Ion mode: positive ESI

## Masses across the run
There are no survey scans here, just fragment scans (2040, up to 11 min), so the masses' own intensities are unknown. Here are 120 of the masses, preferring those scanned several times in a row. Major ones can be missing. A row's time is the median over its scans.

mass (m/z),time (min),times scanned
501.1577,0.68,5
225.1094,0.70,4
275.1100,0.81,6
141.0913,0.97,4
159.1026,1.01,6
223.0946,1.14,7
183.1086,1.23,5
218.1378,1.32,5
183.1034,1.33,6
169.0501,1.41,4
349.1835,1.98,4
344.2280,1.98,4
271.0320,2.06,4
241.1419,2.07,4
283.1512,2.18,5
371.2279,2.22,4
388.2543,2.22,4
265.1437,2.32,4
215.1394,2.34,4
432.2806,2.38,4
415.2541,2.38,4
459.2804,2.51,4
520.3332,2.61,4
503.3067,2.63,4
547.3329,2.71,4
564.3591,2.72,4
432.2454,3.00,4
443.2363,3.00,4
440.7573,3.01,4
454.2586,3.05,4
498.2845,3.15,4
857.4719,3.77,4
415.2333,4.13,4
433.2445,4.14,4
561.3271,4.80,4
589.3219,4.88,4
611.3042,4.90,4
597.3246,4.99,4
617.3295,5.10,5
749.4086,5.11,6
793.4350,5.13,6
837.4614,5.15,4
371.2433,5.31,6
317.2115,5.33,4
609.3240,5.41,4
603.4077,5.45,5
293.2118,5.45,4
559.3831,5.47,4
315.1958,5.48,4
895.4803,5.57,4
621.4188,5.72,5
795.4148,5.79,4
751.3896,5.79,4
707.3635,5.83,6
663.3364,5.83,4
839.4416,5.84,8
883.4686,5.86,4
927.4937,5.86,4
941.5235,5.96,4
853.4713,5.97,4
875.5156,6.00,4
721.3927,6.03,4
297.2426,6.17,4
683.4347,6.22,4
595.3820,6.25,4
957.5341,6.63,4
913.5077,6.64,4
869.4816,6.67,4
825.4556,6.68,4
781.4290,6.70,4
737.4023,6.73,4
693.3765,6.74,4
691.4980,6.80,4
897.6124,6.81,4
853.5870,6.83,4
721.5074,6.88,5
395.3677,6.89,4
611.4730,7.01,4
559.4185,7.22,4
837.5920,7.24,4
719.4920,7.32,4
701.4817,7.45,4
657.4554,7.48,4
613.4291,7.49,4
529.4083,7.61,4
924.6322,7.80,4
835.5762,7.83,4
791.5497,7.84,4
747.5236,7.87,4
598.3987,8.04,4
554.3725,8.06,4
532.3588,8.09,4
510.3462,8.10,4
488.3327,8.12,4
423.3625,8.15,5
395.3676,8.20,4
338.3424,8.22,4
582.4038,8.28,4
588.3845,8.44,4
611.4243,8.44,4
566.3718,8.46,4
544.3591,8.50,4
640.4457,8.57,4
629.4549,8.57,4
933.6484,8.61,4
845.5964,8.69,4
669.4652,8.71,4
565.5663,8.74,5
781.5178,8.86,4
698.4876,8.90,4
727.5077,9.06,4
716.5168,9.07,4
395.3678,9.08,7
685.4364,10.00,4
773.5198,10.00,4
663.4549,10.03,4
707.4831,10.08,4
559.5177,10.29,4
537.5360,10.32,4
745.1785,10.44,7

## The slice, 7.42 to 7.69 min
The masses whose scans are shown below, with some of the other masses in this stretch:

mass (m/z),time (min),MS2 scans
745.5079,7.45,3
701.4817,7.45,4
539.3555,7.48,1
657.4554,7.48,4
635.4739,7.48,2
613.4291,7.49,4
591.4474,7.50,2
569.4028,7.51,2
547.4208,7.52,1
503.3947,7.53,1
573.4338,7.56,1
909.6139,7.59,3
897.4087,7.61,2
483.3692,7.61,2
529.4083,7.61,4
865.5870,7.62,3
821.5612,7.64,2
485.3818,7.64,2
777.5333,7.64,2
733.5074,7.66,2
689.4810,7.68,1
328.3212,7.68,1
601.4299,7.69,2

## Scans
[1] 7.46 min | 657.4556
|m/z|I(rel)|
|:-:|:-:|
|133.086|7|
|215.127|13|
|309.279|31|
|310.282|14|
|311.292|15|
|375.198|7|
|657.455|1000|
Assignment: Tentatively CCCCCCCCC=CCCCCCCCC(=O)OCCOCCOCCOCCOCCOCCOCCOCCO or a related isomer (C34H66O10, [M+Na]+). (p = 0.69).
Peaks: 657.455: C34H66NaO10+ precursor; 375.198: C16H32NaO8+; 309.279: C20H37O2+; 215.127: C11H19O4+

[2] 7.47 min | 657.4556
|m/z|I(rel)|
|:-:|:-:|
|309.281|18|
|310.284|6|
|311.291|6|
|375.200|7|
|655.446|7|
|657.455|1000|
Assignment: Best ion formula, uncertain: C34H66NaO10+. This scan alone may not settle the call.

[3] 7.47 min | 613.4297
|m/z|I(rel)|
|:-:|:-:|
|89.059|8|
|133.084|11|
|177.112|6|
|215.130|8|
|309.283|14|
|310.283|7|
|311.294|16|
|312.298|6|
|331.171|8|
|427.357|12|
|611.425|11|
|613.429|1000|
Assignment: Ion formula C32H62NaO9+; adduct and structure open. This scan alone may not settle the call.

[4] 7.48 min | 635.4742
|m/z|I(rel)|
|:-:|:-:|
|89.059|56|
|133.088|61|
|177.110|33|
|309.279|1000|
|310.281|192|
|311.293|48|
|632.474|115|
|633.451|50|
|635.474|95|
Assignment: Elutes with scan 1, and together they fit one molecule, C34H66O10, as [M+Na]+ there and [M+H]+ here. Tentatively CCCCCCCCC=CCCCCCCCC(=O)OCCOCCOCCOCCOCCOCCOCCOCCO or a related isomer (C34H66O10, [M+H]+). (p = 0.60). Likely class: Fatty Acyls. This scan alone may not settle the call.
Peaks: 635.474: C34H67O10+ precursor; 311.293: C20H39O2+; 309.279: C20H37O2+

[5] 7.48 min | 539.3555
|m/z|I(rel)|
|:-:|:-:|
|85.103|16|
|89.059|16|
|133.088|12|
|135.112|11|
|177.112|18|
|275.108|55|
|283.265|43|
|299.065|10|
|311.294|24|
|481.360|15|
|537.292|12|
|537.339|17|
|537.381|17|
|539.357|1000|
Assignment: Best ion formula, uncertain: C28H52NaO8+.

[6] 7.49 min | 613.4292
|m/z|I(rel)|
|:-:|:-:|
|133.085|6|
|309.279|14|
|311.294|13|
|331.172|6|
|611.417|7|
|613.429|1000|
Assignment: Likely formula C32H62O9 ([M+Na]+, ion C32H62NaO9+). (p = 0.77).
Peaks: 613.429: C32H62NaO9+ precursor; 331.172: C14H28NaO7+; 311.294: C20H39O2+; 309.279: C20H37O2+
Structure candidates for C32H62O9 [M+Na]+, most likely first: CCCCCCCCC=CCCCCCCCC(=O)OCCOCCOCCOCCOCCOCCOCCO (in silico), p=0.22; other, p=0.78

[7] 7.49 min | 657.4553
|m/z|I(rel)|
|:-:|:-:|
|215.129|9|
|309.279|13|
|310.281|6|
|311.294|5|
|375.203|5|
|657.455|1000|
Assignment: Tentatively CCCCCCCCC=CCCCCCCCC(=O)OCCOCCOCCOCCOCCOCCOCCOCCO or a related isomer (C34H66O10, [M+Na]+).

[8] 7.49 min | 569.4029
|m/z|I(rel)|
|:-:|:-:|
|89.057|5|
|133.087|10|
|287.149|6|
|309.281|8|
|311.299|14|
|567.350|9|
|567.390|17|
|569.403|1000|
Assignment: Best ion formula, uncertain: C30H58NaO8+. This scan alone may not settle the call.

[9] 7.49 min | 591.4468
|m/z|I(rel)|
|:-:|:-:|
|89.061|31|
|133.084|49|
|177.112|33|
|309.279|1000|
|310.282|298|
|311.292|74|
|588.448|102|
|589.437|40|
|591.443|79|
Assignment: Comes out with scan 6, and the two masses fit one molecule, C32H62O9, as [M+Na]+ there and [M+H]+ here. That would make the ion C32H63O9+.
Peaks: 591.443: C32H63O9+ precursor; 309.279: C20H37O2+
Structure candidates for C32H62O9 [M+H]+, most likely first: CCCCCCCCC=CCCCCCCCC(=O)OCCOCCOCCOCCOCCOCCOCCO (in silico), p=0.18; other, p=0.82

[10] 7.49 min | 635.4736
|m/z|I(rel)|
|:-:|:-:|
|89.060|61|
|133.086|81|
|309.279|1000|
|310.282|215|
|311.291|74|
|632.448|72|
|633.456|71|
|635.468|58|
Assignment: Elutes with scan 1, and the two masses fit one molecule, C34H66O10, as [M+Na]+ there and [M+H]+ here. Tentatively CCCCCCCCC=CCCCCCCCC(=O)OCCOCCOCCOCCOCCOCCOCCOCCO or a related isomer (C34H66O10, [M+H]+). (p = 0.63). Likely class: Fatty Acyls.
Peaks: 635.468: C34H67O10+ precursor; 309.279: C20H37O2+

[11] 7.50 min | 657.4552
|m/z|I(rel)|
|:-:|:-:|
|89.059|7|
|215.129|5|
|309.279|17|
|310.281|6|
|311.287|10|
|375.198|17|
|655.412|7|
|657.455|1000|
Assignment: Tentatively CCCCCCCCC=CCCCCCCCC(=O)OCCOCCOCCOCCOCCOCCOCCOCCO or a related isomer (C34H66O10, [M+Na]+). (p = 0.64).
Peaks: 657.455: C34H66NaO10+ precursor; 375.198: C16H32NaO8+; 309.279: C20H37O2+

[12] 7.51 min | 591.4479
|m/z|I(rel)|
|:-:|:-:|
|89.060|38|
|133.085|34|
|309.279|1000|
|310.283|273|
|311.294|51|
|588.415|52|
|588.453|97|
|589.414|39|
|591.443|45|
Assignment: Elutes with scan 6, and the two masses fit one molecule, C32H62O9, as [M+Na]+ there and [M+H]+ here. That would make the ion C32H63O9+.
Peaks: 591.443: C32H63O9+ precursor; 311.294: C20H39O2+; 309.279: C20H37O2+
Structure candidates for C32H62O9 [M+H]+, most likely first: CCCCCCCCC=CCCCCCCCC(=O)OCCOCCOCCOCCOCCOCCOCCO (in silico), p=0.18; other, p=0.82

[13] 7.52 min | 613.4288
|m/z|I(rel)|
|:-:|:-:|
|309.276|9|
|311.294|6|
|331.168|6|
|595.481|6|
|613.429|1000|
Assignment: Likely formula C32H62O9 ([M+Na]+, ion C32H62NaO9+). (p = 0.88). Likely class: Fatty Acyls. This scan alone may not settle the call.
Peaks: 613.429: C32H62NaO9+ precursor; 311.294: C20H39O2+; 309.276: C18H38NaO2+
Structure candidates for C32H62O9 [M+Na]+, most likely first: CCCCCCCCC=CCCCCCCCC(=O)OCCOCCOCCOCCOCCOCCOCCO (in silico), p=0.13; other, p=0.87

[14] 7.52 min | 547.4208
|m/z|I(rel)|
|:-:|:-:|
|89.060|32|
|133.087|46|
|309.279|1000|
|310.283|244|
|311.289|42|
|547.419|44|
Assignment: Tentatively CCCCCCCCC=CCCCCCCCC(=O)OCCOCCOCCOCCOCCOCCO or a related isomer (C30H58O8, [M+H]+). (p = 0.54). Likely class: Fatty Acyls.
Peaks: 547.419: C30H59O8+ precursor; 309.279: C20H37O2+

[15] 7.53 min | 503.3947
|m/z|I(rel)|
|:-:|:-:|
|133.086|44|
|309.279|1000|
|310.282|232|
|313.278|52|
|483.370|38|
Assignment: Likely formula C28H54O7 ([M+H]+, ion C28H55O7+). (p = 0.84). Likely class: Fatty Acyls.
Peaks: 309.279: C20H37O2+ (loss of C8H18O5)

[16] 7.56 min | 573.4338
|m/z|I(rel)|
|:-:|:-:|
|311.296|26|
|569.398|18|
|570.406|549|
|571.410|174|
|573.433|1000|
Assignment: Best ion formula, uncertain: C32H61O8+. This scan alone may not settle the call.

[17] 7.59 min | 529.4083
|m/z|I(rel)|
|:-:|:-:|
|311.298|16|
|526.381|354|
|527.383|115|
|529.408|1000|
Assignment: Best ion formula, uncertain: C30H57O7+. Another ion of the same compound would help confirm this.

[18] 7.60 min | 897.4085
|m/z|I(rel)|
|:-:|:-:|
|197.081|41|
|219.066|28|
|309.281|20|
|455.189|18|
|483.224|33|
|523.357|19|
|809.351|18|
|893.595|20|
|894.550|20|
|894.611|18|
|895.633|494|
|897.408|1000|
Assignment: Likely formula C42H66O19 ([M+Na]+, ion C42H66NaO19+).

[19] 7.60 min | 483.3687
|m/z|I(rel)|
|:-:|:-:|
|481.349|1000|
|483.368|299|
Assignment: Best ion formula, uncertain: C28H51O6+. This scan alone may not settle the call.

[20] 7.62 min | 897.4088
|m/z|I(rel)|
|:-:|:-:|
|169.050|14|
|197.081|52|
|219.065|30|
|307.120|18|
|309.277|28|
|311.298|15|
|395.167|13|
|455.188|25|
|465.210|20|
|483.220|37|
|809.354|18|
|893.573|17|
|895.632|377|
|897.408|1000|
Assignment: Likely formula C42H66O19 ([M+Na]+, ion C42H66NaO19+).

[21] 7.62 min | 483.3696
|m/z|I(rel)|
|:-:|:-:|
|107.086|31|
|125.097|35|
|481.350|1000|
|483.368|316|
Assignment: Best ion formula, uncertain: C28H51O6+. This scan alone may not settle the call.

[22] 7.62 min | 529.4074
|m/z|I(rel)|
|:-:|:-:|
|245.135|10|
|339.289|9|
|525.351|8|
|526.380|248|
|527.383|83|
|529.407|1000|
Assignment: Best ion formula, uncertain: C28H58NaO7+. Another ion of the same compound would help confirm this.

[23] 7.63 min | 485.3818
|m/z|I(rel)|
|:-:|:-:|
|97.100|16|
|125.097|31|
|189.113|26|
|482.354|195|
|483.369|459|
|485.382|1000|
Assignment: Best ion formula, uncertain: C26H54NaO6+. This scan alone may not settle the call.

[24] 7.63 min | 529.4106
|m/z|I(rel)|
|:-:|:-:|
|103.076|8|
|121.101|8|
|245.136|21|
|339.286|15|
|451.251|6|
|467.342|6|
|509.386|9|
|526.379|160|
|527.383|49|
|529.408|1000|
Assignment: Fragments with one fitting formula: 121.101 C9H13+, 103.076 C5H11O2+.

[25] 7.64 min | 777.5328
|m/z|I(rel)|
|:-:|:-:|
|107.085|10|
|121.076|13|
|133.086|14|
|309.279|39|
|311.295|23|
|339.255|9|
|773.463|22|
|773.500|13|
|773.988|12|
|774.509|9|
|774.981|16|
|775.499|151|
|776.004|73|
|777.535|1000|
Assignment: Fragments with one fitting formula: 121.076 C7H9N2+, 107.085 C8H11+.

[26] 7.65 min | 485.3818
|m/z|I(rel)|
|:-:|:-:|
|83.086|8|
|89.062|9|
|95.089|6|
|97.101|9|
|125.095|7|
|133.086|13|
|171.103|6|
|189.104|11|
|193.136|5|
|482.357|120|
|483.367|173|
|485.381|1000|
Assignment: Best ion formula, uncertain: C26H54NaO6+. This scan alone may not settle the call.

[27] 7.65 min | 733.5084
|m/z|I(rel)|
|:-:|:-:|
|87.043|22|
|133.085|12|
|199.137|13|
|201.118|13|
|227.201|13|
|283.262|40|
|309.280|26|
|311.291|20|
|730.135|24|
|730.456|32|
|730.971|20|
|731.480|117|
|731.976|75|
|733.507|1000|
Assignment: Fragments with one fitting formula: 87.043 C4H7O2+.

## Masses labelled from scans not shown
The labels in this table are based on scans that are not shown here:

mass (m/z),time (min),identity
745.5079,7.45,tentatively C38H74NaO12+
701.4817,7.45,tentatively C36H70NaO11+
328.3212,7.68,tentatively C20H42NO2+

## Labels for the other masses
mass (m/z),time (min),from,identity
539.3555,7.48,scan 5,tentatively C28H52NaO8+
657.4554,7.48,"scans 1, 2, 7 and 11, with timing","probably [M+Na]+ of the molecule that gives 635.4739 (C34H66O10), usually a lab contaminant"
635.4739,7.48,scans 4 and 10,"tentatively CCCCCCCCC=CCCCCCCCC(=O)OCCOCCOCCOCCOCCOCCOCCOCCO or an isomer, C34H66O10 [M+H]+, usually a lab contaminant"
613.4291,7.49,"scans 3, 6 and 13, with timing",probably [M+Na]+ of the molecule that gives 591.4474 (C32H62O9)
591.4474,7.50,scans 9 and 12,probably C32H62O9 [M+H]+
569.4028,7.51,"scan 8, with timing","probably [M+Na]+ of the molecule that gives 547.4208 (tentatively CCCCCCCCC=CCCCCCCCC(=O)OCCOCCOCCOCCOCCOCCO or an isomer), usually a lab contaminant"
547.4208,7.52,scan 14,"tentatively CCCCCCCCC=CCCCCCCCC(=O)OCCOCCOCCOCCOCCOCCO or an isomer, C30H58O8 [M+H]+, usually a lab contaminant"
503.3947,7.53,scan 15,probably C28H54O7 [M+H]+
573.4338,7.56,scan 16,tentatively C32H61O8+
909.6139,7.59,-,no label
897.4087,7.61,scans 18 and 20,probably C42H66O19 [M+Na]+
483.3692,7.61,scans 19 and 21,tentatively C28H51O6+
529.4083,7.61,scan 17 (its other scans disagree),tentatively C30H57O7+
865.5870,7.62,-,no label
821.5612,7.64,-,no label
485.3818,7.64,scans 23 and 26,tentatively C26H54NaO6+
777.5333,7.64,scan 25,no label
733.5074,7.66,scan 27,no label
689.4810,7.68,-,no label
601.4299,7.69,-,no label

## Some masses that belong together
- At 7.48 min, 2 masses probably come from one molecule, tentatively CCCCCCCCC=CCCCCCCCC(=O)OCCOCCOCCOCCOCCOCCOCCOCCO or an isomer (C34H66O10), usually a lab contaminant: 635.4739 [M+H]+ and 657.4554 [M+Na]+.
- At 7.50 min, 2 masses probably come from one molecule, C32H62O9: 591.4474 [M+H]+ and 613.4291 [M+Na]+.
- At 7.52 min, 2 masses probably come from one molecule, tentatively CCCCCCCCC=CCCCCCCCC(=O)OCCOCCOCCOCCOCCOCCO or an isomer (C30H58O8), usually a lab contaminant: 547.4208 [M+H]+ and 569.4028 [M+Na]+.